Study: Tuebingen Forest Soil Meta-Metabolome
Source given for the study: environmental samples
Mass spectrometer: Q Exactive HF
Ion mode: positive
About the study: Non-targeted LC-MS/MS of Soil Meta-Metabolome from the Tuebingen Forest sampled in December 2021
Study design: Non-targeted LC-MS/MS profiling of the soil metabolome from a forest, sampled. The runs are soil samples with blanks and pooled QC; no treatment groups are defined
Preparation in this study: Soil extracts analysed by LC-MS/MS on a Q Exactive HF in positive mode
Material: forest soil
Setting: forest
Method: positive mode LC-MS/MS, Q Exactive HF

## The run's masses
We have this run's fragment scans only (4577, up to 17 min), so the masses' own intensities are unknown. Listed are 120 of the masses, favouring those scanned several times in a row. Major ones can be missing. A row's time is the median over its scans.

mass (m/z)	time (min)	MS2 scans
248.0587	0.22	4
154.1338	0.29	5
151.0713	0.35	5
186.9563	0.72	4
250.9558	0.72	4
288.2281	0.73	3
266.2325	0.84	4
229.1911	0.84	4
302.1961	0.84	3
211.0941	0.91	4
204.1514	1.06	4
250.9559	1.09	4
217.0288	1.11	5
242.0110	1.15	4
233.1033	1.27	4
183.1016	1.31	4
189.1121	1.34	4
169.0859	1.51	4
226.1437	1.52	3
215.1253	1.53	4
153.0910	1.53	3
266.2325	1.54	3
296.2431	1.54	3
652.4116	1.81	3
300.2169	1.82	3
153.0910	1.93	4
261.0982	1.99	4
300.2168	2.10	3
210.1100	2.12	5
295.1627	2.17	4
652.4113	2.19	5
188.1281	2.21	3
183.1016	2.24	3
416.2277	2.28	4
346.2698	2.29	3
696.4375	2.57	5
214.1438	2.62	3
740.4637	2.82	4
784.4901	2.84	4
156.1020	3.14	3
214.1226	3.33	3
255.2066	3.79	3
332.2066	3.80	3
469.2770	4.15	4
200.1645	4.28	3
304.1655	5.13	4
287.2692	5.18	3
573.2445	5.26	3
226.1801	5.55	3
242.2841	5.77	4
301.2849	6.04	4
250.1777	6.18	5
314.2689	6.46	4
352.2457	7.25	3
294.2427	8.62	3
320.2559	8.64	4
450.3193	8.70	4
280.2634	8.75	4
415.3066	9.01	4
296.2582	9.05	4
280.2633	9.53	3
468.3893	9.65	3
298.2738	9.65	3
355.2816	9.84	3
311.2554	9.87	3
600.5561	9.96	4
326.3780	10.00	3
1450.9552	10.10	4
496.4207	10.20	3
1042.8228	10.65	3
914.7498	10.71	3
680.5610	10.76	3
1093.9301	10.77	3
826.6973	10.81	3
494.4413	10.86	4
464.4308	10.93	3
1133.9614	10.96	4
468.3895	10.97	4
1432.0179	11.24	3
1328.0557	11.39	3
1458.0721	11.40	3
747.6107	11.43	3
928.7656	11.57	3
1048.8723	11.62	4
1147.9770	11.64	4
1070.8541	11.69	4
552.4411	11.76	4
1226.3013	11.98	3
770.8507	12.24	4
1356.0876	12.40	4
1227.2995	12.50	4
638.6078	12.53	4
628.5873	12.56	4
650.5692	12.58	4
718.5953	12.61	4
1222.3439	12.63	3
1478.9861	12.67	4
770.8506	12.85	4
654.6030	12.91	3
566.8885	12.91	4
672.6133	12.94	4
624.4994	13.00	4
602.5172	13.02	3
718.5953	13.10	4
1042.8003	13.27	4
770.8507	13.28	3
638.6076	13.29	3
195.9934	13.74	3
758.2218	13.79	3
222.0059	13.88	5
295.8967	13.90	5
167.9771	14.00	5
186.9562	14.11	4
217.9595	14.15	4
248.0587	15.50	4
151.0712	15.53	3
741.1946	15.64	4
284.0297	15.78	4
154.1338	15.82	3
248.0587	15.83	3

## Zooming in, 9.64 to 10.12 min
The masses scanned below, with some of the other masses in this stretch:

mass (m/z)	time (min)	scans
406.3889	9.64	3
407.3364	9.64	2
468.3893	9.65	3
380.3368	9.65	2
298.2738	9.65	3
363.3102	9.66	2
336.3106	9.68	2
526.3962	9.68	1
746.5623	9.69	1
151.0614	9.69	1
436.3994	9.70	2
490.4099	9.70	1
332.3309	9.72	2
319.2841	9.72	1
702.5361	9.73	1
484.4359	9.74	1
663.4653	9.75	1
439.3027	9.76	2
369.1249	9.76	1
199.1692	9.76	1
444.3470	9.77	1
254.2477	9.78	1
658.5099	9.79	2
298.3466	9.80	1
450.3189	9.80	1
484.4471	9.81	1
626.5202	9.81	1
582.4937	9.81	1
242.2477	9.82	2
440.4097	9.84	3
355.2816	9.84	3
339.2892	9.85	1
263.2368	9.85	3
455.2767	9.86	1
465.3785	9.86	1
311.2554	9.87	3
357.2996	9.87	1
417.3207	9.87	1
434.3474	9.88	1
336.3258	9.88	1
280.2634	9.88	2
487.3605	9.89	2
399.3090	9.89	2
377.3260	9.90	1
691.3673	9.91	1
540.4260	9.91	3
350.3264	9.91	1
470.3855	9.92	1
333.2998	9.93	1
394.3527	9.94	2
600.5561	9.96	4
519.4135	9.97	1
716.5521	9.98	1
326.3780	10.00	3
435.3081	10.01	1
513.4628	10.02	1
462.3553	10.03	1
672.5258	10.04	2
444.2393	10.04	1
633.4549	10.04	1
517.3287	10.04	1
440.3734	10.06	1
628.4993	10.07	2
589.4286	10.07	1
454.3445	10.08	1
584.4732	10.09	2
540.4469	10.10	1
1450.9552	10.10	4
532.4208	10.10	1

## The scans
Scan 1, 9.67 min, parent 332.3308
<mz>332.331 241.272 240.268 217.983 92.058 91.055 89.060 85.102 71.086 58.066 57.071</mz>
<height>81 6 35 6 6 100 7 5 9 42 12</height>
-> [M]+ of C23H42N: Benzyl-dimethyl-tetradecylammonium, CCCCCCCCCCCCCC[N+](C)(C)Cc1ccccc1, or an isomer much like it. Estimated probability 0.94. Likely class: Benzene and substituted derivatives.
Peak assignments:
- 57.071 C4H9+
- 58.066 C3H8N+
- 71.086 C5H11+
- 85.102 C6H13+
- 91.055 C7H7+
- 332.331 C23H42N+ precursor

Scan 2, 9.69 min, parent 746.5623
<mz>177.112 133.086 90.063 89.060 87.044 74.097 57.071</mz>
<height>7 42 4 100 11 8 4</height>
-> C37H80NO13+; most likely C37H76O13 as [M+NH4]+. No structure assigned. Estimated probability 0.94. Likely class: Organooxygen compounds.
Peak assignments:
- 87.044 C4H7O2+
- 89.060 C4H9O2+
- 133.086 C6H13O3+
- 177.112 C8H17O4+

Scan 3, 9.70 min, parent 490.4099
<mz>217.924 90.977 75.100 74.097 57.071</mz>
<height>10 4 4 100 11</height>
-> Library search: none. Formula candidates: C27H56NO6+ 0.70. Small ions: 74.097 C4H12N+.

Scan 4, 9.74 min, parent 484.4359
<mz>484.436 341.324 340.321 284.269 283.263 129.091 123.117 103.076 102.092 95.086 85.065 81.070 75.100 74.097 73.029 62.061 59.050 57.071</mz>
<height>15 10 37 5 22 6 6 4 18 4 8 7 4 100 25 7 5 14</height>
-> Tentative composition C29H58NO4+. Estimated probability 0.68.
Peak assignments:
- 57.071 C4H9+
- 59.050 C3H7O+
- 73.029 C3H5O2+
- 81.070 C6H9+
- 85.065 C5H9O+
- 123.117 C9H15+
- 129.091 C7H13O2+
- 283.263 C18H35O2+
- 484.436 C29H58NO4+ precursor

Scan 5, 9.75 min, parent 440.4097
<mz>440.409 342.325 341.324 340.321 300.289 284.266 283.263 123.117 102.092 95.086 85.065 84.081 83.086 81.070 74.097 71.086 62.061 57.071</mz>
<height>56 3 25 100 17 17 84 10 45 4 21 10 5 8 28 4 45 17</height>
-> C27H54NO3+; most likely C27H53NO3 as [M+H]+. No structure assigned.

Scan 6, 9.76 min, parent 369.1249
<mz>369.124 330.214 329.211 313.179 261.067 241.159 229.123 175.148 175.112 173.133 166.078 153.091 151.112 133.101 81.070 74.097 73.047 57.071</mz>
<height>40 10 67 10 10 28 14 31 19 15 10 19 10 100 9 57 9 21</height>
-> The ion is C21H22O4P+. This scan alone may not settle the call.

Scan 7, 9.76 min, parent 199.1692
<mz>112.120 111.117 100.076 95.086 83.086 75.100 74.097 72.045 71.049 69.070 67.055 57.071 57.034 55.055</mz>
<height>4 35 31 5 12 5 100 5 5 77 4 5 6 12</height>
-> C12H23O2+; most likely C12H22O2 as [M+H]+. No structure assigned. Estimated probability 0.94.
Peak assignments:
- 55.055 C4H7+
- 57.034 C3H5O+
- 57.071 C4H9+
- 69.070 C5H9+
- 71.049 C4H7O+
- 83.086 C6H11+
- 95.086 C7H11+
- 111.117 C8H15+ (loss of C4H8O2)

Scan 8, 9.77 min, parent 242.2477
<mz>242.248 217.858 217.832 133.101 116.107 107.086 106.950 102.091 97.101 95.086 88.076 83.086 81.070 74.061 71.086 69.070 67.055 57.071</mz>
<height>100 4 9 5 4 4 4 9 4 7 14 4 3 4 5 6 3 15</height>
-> C15H32NO+; most likely C15H31NO as [M+H]+. No structure assigned. Estimated probability 0.93.
Ranked candidates for C15H31NO [M+H]+:
- Pentadecanamide, CCCCCCCCCCCCCCC(N)=O (19%)
- not listed (81%)
Peak assignments:
- 57.071 C4H9+
- 67.055 C5H7+
- 69.070 C5H9+
- 71.086 C5H11+
- 74.061 C3H8NO+
- 81.070 C6H9+
- 83.086 C6H11+
- 88.076 C4H10NO+
- 95.086 C7H11+
- 97.101 C7H13+
- 102.091 C5H12NO+
- 107.086 C8H11+
- 116.107 C6H14NO+
- 242.248 C15H32NO+ precursor

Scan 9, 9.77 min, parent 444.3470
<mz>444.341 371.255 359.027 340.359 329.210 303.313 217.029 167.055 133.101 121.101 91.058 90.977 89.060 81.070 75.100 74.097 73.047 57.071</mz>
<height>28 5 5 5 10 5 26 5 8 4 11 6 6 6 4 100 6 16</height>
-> Tentative composition C28H46NO3+. Estimated probability 0.90.
Peak assignments:
- 57.071 C4H9+
- 74.097 C4H12N+
- 81.070 C6H9+
- 121.101 C9H13+
- 133.101 C10H13+

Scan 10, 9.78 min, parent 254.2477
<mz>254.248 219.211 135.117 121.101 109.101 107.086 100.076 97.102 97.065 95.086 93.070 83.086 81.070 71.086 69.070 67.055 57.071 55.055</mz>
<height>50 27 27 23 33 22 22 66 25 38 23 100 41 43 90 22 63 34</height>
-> C16H32NO+; most likely C16H31NO as [M+H]+. No structure assigned. Estimated probability 0.74. Likely class: Fatty Acyls.
Peak assignments:
- 55.055 C4H7+
- 57.071 C4H9+
- 67.055 C5H7+
- 69.070 C5H9+
- 71.086 C5H11+
- 81.070 C6H9+
- 83.086 C6H11+
- 93.070 C7H9+
- 95.086 C7H11+
- 97.065 C6H9O+
- 97.102 C7H13+
- 100.076 C5H10NO+
- 107.086 C8H11+
- 109.101 C8H13+
- 121.101 C9H13+
- 135.117 C10H15+
- 219.211 C16H27+ (loss of H2O + NH3)
- 254.248 C16H32NO+ precursor

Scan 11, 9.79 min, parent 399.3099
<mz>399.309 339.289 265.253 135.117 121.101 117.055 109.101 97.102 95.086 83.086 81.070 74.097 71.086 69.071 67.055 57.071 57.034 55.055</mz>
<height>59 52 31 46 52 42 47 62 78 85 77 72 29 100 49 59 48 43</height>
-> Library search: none. No formula scored well. Neutral losses: C2H4O2 to 339.289. Small ions: 135.117 C10H15+, 121.101 C9H13+, 117.055 C5H9O3+, 109.101 C8H13+, 97.102 C7H13+, 95.086 C7H11+, 83.086 C6H11+, 81.070 C6H9+, 74.097 C4H12N+, 71.086 C5H11+, 69.071 C5H9+, 67.055 C5H7+.

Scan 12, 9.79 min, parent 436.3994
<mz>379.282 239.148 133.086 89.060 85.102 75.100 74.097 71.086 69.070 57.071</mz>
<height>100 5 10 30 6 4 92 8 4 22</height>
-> Tentative composition C24H54NO5+. Estimated probability 0.68.
Peak assignments:
- 57.071 C4H9+
- 71.086 C5H11+
- 85.102 C6H13+

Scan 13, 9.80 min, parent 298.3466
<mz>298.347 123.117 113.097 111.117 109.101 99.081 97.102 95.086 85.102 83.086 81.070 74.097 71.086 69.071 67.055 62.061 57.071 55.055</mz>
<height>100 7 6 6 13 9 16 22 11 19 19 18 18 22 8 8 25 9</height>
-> The ion is C20H44N+. This scan alone may not settle the call.

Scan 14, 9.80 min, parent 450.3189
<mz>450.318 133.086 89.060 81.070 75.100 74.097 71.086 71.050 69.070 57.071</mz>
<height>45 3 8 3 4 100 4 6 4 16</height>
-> The ion is C24H45NNaO5+. This ion alone may not settle the call. Estimated probability 0.92.
Peak assignments:
- 57.071 C4H9+
- 71.050 C4H7O+
- 71.086 C5H11+
- 74.097 C4H12N+
- 450.318 C24H45NNaO5+ precursor

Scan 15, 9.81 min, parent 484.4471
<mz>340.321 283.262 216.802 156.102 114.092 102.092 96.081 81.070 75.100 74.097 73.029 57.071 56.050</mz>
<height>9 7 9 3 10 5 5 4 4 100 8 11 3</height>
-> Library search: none. Formula candidates: C28H58N3O3+ 0.21. Small ions: 114.092 C6H12NO+, 74.097 C4H12N+, 73.029 C3H5O2+.

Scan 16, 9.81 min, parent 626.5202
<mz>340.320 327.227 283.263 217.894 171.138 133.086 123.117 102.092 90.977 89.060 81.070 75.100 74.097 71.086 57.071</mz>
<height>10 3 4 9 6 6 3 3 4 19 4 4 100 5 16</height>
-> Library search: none. No formula scored well. Small ions: 133.086 C6H13O3+, 89.060 C4H9O2+, 74.097 C4H12N+.

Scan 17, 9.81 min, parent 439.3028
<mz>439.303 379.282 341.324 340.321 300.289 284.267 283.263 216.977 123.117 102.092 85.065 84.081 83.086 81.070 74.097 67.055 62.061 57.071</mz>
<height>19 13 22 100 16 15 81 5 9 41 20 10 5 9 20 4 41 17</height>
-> Tentative composition C23H44NaO6+. This scan alone may not settle the call.

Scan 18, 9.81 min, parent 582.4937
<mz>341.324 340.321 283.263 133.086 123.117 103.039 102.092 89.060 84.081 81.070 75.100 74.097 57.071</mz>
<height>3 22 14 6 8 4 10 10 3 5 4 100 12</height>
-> Tentative composition C31H68NO8+. Estimated probability 0.66.
Peak assignments:
- 57.071 C4H9+
- 81.070 C6H9+
- 103.039 C4H7O3+
- 123.117 C9H15+

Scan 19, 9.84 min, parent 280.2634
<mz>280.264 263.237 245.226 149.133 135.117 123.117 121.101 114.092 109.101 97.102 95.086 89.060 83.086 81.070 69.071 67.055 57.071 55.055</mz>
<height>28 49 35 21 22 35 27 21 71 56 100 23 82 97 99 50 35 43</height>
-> Tentatively the lipid FA 18:2 amide (C18H33NO, [M+H]+). Estimated probability 0.66.
Peak assignments:
- 55.055 C4H7+
- 57.071 C4H9+
- 67.055 C5H7+
- 69.071 C5H9+
- 81.070 C6H9+
- 83.086 C6H11+
- 95.086 C7H11+
- 97.102 C7H13+
- 109.101 C8H13+
- 114.092 C6H12NO+
- 121.101 C9H13+
- 123.117 C9H15+
- 135.117 C10H15+
- 149.133 C11H17+
- 245.226 C18H29+ (loss of H2O + NH3)
- 280.264 C18H34NO+ precursor

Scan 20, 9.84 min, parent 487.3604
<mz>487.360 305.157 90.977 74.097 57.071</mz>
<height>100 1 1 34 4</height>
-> The ion is C25H52NaO7+. This ion alone may not settle the call.

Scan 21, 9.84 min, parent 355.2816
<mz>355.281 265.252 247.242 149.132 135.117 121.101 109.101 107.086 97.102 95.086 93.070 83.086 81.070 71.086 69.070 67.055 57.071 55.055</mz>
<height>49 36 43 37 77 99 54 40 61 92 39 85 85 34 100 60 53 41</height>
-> C19H40NaO4+; most likely C19H40O4 as [M+Na]+. No structure assigned. This ion alone may not settle the call. Estimated probability 0.74.
Peak assignments:
- 55.055 C4H7+
- 57.071 C4H9+
- 67.055 C5H7+
- 69.070 C5H9+
- 71.086 C5H11+
- 81.070 C6H9+
- 83.086 C6H11+
- 93.070 C7H9+
- 95.086 C7H11+
- 97.102 C7H13+
- 107.086 C8H11+
- 109.101 C8H13+
- 121.101 C9H13+
- 135.117 C10H15+
- 149.132 C11H17+
- 247.242 C18H31+
- 355.281 C19H40NaO4+ precursor

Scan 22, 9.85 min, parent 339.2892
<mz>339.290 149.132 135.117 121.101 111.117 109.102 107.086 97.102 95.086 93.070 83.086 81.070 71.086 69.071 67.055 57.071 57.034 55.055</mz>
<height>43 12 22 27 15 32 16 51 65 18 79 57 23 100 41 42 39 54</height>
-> The ion is C21H39O3+. Estimated probability 1.00. Likely class: Glycerolipids.
Peak assignments:
- 55.055 C4H7+
- 57.034 C3H5O+
- 57.071 C4H9+
- 67.055 C5H7+
- 69.071 C5H9+
- 71.086 C5H11+
- 81.070 C6H9+
- 83.086 C6H11+
- 93.070 C7H9+
- 95.086 C7H11+
- 97.102 C7H13+
- 107.086 C8H11+
- 109.102 C8H13+
- 111.117 C8H15+
- 121.101 C9H13+
- 135.117 C10H15+
- 149.132 C11H17+
- 339.290 C21H39O3+ precursor

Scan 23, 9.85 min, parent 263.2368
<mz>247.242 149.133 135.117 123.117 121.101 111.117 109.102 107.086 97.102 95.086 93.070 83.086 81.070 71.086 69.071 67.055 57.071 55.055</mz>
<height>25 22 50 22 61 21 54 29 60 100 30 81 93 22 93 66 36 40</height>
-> Appears at about the same time as scan 19, and together they fit one molecule, C18H33NO, as [M+H]+ there and [M+H-NH3]+ here. So this ion is probably C18H31O+.
Peak assignments:
- 55.055 C4H7+
- 57.071 C4H9+
- 67.055 C5H7+
- 69.071 C5H9+
- 71.086 C5H11+
- 81.070 C6H9+
- 83.086 C6H11+
- 93.070 C7H9+
- 95.086 C7H11+
- 97.102 C7H13+
- 107.086 C8H11+
- 109.102 C8H13+
- 111.117 C8H15+
- 121.101 C9H13+
- 123.117 C9H15+
- 135.117 C10H15+
- 149.133 C11H17+

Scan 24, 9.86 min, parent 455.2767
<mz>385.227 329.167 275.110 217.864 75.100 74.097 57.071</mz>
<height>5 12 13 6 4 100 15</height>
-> Tentative composition C26H40NaO5+. This ion alone may not settle the call. Much of the strong signal is not assigned to this ion.

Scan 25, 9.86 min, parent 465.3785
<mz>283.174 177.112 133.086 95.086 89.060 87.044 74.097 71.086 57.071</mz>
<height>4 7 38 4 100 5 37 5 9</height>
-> C25H53O7+; most likely C25H52O7 as [M+H]+. No structure assigned. Estimated probability 0.81.
Ranked candidates for C25H52O7 [M+H]+:
- CCCCCCCCCCCCCOCCOCCOCCOCCOCCOCCO (28%)
- not listed (72%)
Peak assignments:
- 57.071 C4H9+
- 71.086 C5H11+
- 87.044 C4H7O2+

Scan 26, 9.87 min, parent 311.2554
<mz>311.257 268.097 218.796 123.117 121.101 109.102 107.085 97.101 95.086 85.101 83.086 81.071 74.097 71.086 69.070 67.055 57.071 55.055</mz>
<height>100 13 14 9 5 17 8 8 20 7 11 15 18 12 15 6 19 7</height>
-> C17H36NaO3+; most likely C17H36O3 as [M+Na]+. No structure assigned. This ion alone may not settle the call. Estimated probability 0.93.
Peak assignments:
- 55.055 C4H7+
- 57.071 C4H9+
- 67.055 C5H7+
- 69.070 C5H9+
- 71.086 C5H11+
- 81.071 C6H9+
- 83.086 C6H11+
- 85.101 C6H13+
- 95.086 C7H11+
- 97.101 C7H13+
- 107.085 C8H11+
- 109.102 C8H13+
- 121.101 C9H13+
- 123.117 C9H15+
- 311.257 C17H36NaO3+ precursor

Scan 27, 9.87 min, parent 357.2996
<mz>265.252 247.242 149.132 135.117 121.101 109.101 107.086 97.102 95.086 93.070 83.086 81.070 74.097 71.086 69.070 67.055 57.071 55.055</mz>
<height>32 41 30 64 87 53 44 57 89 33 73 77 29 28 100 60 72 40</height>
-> [M+H]+ of MG 18:1, C21H40O4. Estimated probability 0.97.
Peak assignments:
- 55.055 C4H7+
- 57.071 C4H9+
- 67.055 C5H7+
- 69.070 C5H9+
- 71.086 C5H11+
- 81.070 C6H9+
- 83.086 C6H11+
- 93.070 C7H9+
- 95.086 C7H11+
- 97.102 C7H13+
- 107.086 C8H11+
- 109.101 C8H13+
- 121.101 C9H13+
- 135.117 C10H15+
- 149.132 C11H17+

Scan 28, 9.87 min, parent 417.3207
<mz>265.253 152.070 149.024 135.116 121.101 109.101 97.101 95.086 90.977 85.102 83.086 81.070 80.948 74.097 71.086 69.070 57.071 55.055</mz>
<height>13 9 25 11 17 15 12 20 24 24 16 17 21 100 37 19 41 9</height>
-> Tentative composition C23H45O6+. This ion alone may not settle the call. Estimated probability 0.70.
Peak assignments:
- 55.055 C4H7+
- 57.071 C4H9+
- 69.070 C5H9+
- 71.086 C5H11+
- 81.070 C6H9+
- 83.086 C6H11+
- 85.102 C6H13+
- 95.086 C7H11+
- 97.101 C7H13+
- 109.101 C8H13+
- 121.101 C9H13+
- 135.116 C10H15+
- 265.253 C18H33O+

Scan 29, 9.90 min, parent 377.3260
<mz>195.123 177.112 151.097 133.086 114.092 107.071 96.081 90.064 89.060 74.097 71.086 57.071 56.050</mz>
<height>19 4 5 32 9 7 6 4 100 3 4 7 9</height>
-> Tentatively 2-[2-[2-(2-tridecoxyethoxy)ethoxy]ethoxy]ethanol, CCCCCCCCCCCCCOCCOCCOCCOCCO or a related isomer (C21H44O5, [M+H]+). Estimated probability 0.56. Likely class: Organooxygen compounds.
Peak assignments:
- 57.071 C4H9+
- 107.071 C4H11O3+
- 151.097 C6H15O4+
- 195.123 C8H19O5+

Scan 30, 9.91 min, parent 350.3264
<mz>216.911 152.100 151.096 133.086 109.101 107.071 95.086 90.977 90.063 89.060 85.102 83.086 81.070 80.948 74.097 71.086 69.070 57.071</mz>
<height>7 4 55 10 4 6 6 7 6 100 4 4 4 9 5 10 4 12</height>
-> Elutes with scan 21, and together they fit one molecule, C19H40O4, as [M+Na]+ there and [M+NH4]+ here. Tentatively 2-[2-(2-tridecoxyethoxy)ethoxy]ethanol, CCCCCCCCCCCCCOCCOCCOCCO or a related isomer (C19H40O4, [M+NH4]+). Estimated probability 0.55. Likely class: Organooxygen compounds.
Peak assignments:
- 57.071 C4H9+
- 71.086 C5H11+
- 81.070 C6H9+
- 85.102 C6H13+
- 95.086 C7H11+
- 107.071 C4H11O3+
- 109.101 C8H13+
- 151.096 C6H15O4+

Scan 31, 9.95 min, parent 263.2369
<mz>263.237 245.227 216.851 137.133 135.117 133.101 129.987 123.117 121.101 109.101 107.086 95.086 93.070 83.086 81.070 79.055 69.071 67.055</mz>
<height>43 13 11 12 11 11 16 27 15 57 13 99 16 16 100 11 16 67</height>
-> Elutes with scan 19, and the two masses fit one molecule, C18H33NO, as [M+H]+ there and [M+H-NH3]+ here. The ion is then C18H31O+.
Peak assignments:
- 67.055 C5H7+
- 69.071 C5H9+
- 79.055 C6H7+
- 81.070 C6H9+
- 83.086 C6H11+
- 93.070 C7H9+
- 95.086 C7H11+
- 107.086 C8H11+
- 109.101 C8H13+
- 121.101 C9H13+
- 123.117 C9H15+
- 133.101 C10H13+
- 135.117 C10H15+
- 137.133 C10H17+
- 245.227 C18H29+ (loss of H2O)
- 263.237 C18H31O+ precursor

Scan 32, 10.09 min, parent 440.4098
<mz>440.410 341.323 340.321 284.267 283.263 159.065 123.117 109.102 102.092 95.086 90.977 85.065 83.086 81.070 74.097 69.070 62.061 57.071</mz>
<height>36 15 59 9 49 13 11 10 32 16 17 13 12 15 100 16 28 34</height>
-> Tentative composition C27H54NO3+. Estimated probability 0.81.
Peak assignments:
- 57.071 C4H9+
- 62.061 C2H8NO+
- 69.070 C5H9+
- 74.097 C4H12N+
- 81.070 C6H9+
- 83.086 C6H11+
- 85.065 C5H9O+
- 95.086 C7H11+
- 102.092 C5H12NO+
- 109.102 C8H13+
- 123.117 C9H15+
- 340.321 C21H42NO2+
- 440.410 C27H54NO3+ precursor

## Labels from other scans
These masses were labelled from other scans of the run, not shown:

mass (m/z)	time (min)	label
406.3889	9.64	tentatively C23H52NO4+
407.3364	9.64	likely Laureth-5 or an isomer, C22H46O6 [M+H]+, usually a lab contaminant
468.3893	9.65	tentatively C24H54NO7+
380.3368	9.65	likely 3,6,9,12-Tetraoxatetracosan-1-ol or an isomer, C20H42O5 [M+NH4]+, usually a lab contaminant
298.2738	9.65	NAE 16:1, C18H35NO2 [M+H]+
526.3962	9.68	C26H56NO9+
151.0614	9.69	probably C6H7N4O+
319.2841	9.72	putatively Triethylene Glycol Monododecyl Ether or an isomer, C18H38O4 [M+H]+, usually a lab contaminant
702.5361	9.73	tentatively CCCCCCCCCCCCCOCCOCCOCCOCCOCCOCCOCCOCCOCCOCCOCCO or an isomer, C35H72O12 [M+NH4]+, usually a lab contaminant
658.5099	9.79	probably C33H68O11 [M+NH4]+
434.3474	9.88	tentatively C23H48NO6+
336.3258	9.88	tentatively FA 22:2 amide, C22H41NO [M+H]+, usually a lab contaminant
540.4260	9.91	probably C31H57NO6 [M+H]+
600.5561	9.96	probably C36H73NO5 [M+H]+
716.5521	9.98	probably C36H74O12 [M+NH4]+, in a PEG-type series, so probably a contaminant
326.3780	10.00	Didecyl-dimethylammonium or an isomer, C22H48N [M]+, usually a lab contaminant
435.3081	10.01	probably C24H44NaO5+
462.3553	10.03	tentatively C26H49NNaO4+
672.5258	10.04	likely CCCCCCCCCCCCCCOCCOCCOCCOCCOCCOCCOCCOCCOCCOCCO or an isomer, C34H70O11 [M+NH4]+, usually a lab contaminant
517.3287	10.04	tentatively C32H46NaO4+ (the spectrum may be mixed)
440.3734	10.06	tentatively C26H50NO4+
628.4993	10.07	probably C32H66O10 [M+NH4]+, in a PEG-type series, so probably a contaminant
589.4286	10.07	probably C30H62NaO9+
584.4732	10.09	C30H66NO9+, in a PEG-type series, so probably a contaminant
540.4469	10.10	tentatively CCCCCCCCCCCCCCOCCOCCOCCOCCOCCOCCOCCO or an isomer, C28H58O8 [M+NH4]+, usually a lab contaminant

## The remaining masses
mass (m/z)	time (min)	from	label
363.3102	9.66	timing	probably [M+H]+ of the molecule that gives 380.3368 (likely 3,6,9,12-Tetraoxatetracosan-1-ol or an isomer), usually a lab contaminant
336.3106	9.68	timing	probably [M+NH4]+ of the molecule that gives 319.2841 (putatively Triethylene Glycol Monododecyl Ether or an isomer), usually a lab contaminant
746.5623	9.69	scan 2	probably C37H76O13 [M+NH4]+
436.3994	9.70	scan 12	tentatively C24H54NO5+
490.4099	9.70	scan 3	unknown
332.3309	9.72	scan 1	Benzyl-dimethyl-tetradecylammonium or an isomer, C23H42N [M]+, usually a lab contaminant
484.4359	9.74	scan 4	tentatively C29H58NO4+
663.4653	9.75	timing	probably [M+Na]+ of the molecule that gives 658.5099 (C33H68O11)
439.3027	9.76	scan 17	tentatively C23H44NaO6+
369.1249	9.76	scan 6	probably C21H22O4P+
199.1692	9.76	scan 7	probably C12H22O2 [M+H]+
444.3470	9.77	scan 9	tentatively C28H46NO3+
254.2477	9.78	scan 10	probably C16H31NO [M+H]+
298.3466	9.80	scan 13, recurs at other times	probably C20H44N+ (perhaps background, or a peak's tail)
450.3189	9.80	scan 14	probably C24H45NNaO5+
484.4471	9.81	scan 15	unknown
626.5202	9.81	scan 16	unknown
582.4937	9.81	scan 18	tentatively C31H68NO8+
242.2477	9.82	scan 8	probably C15H31NO [M+H]+
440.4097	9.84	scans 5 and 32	probably C27H53NO3 [M+H]+
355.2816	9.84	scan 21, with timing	probably [M+Na]+ of the molecule that gives 350.3264 (tentatively 2-[2-(2-tridecoxyethoxy)ethoxy]ethanol or an isomer), usually a lab contaminant
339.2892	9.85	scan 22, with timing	probably [M+H-H2O]+ of the molecule that gives 357.2996 (MG 18:1)
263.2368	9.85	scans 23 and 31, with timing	probably [M+H-NH3]+ of the molecule that gives 280.2634 (tentatively FA 18:2 amide)
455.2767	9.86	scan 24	tentatively C26H40NaO5+ (the spectrum may be mixed)
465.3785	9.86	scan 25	probably C25H52O7 [M+H]+
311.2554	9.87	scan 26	probably C17H36O3 [M+Na]+
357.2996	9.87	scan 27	MG 18:1, C21H40O4 [M+H]+
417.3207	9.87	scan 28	tentatively C23H45O6+
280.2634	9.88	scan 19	tentatively FA 18:2 amide, C18H33NO [M+H]+
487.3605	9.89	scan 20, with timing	probably [M+Na]+ of the molecule that gives 465.3785 (C25H52O7)
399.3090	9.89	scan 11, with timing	probably [M+Na]+ of the molecule that gives 377.3260 (C21H44O5), usually a lab contaminant
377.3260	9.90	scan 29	tentatively 2-[2-[2-(2-tridecoxyethoxy)ethoxy]ethoxy]ethanol or an isomer, C21H44O5 [M+H]+, usually a lab contaminant
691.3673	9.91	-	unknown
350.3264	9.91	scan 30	tentatively 2-[2-(2-tridecoxyethoxy)ethoxy]ethanol or an isomer, C19H40O4 [M+NH4]+, usually a lab contaminant
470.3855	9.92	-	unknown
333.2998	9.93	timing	probably [M+H]+ of the molecule that gives 350.3264 (tentatively 2-[2-(2-tridecoxyethoxy)ethoxy]ethanol or an isomer), usually a lab contaminant
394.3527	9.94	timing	probably [M+NH4]+ of the molecule that gives 377.3260 (C21H44O5), usually a lab contaminant
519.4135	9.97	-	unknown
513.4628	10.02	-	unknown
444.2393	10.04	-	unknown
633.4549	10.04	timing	probably [M+Na]+ of the molecule that gives 628.4993 (C32H66O10), in a PEG-type series, so probably a contaminant
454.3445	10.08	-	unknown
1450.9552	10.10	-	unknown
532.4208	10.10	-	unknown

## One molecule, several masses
- At 9.65 min, 2 masses probably come from one molecule, likely 3,6,9,12-Tetraoxatetracosan-1-ol or an isomer (C20H42O5), usually a lab contaminant: 380.3368 [M+NH4]+ and 363.3102 [M+H]+.
- At 9.72 min, 2 masses probably come from one molecule, putatively Triethylene Glycol Monododecyl Ether or an isomer (C18H38O4), usually a lab contaminant: 319.2841 [M+H]+ and 336.3106 [M+NH4]+.
- At 9.79 min, 2 masses probably come from one molecule, C33H68O11: 658.5099 [M+NH4]+ and 663.4653 [M+Na]+.
- At 9.86 min, 2 masses probably come from one molecule, C25H52O7: 465.3785 [M+H]+ and 487.3605 [M+Na]+.
- At 9.87 min, 2 masses probably come from one molecule, MG 18:1 (C21H40O4): 357.2996 [M+H]+ and 339.2892 [M+H-H2O]+.
- At 9.88 min, 2 masses probably come from one molecule, tentatively FA 18:2 amide (C18H33NO): 280.2634 [M+H]+ and 263.2368 [M+H-NH3]+.
- At 9.90 min, 3 masses probably come from one molecule, tentatively 2-[2-[2-(2-tridecoxyethoxy)ethoxy]ethoxy]ethanol or an isomer (C21H44O5), usually a lab contaminant: 377.3260 [M+H]+, 399.3090 [M+Na]+ and 394.3527 [M+NH4]+.
- At 9.91 min, 3 masses probably come from one molecule, tentatively 2-[2-(2-tridecoxyethoxy)ethoxy]ethanol or an isomer (C19H40O4), usually a lab contaminant: 350.3264 [M+NH4]+, 333.2998 [M+H]+ and 355.2816 [M+Na]+.
- At 10.07 min, 2 masses probably come from one molecule, C32H66O10, in a PEG-type series, so probably a contaminant: 628.4993 [M+NH4]+ and 633.4549 [M+Na]+.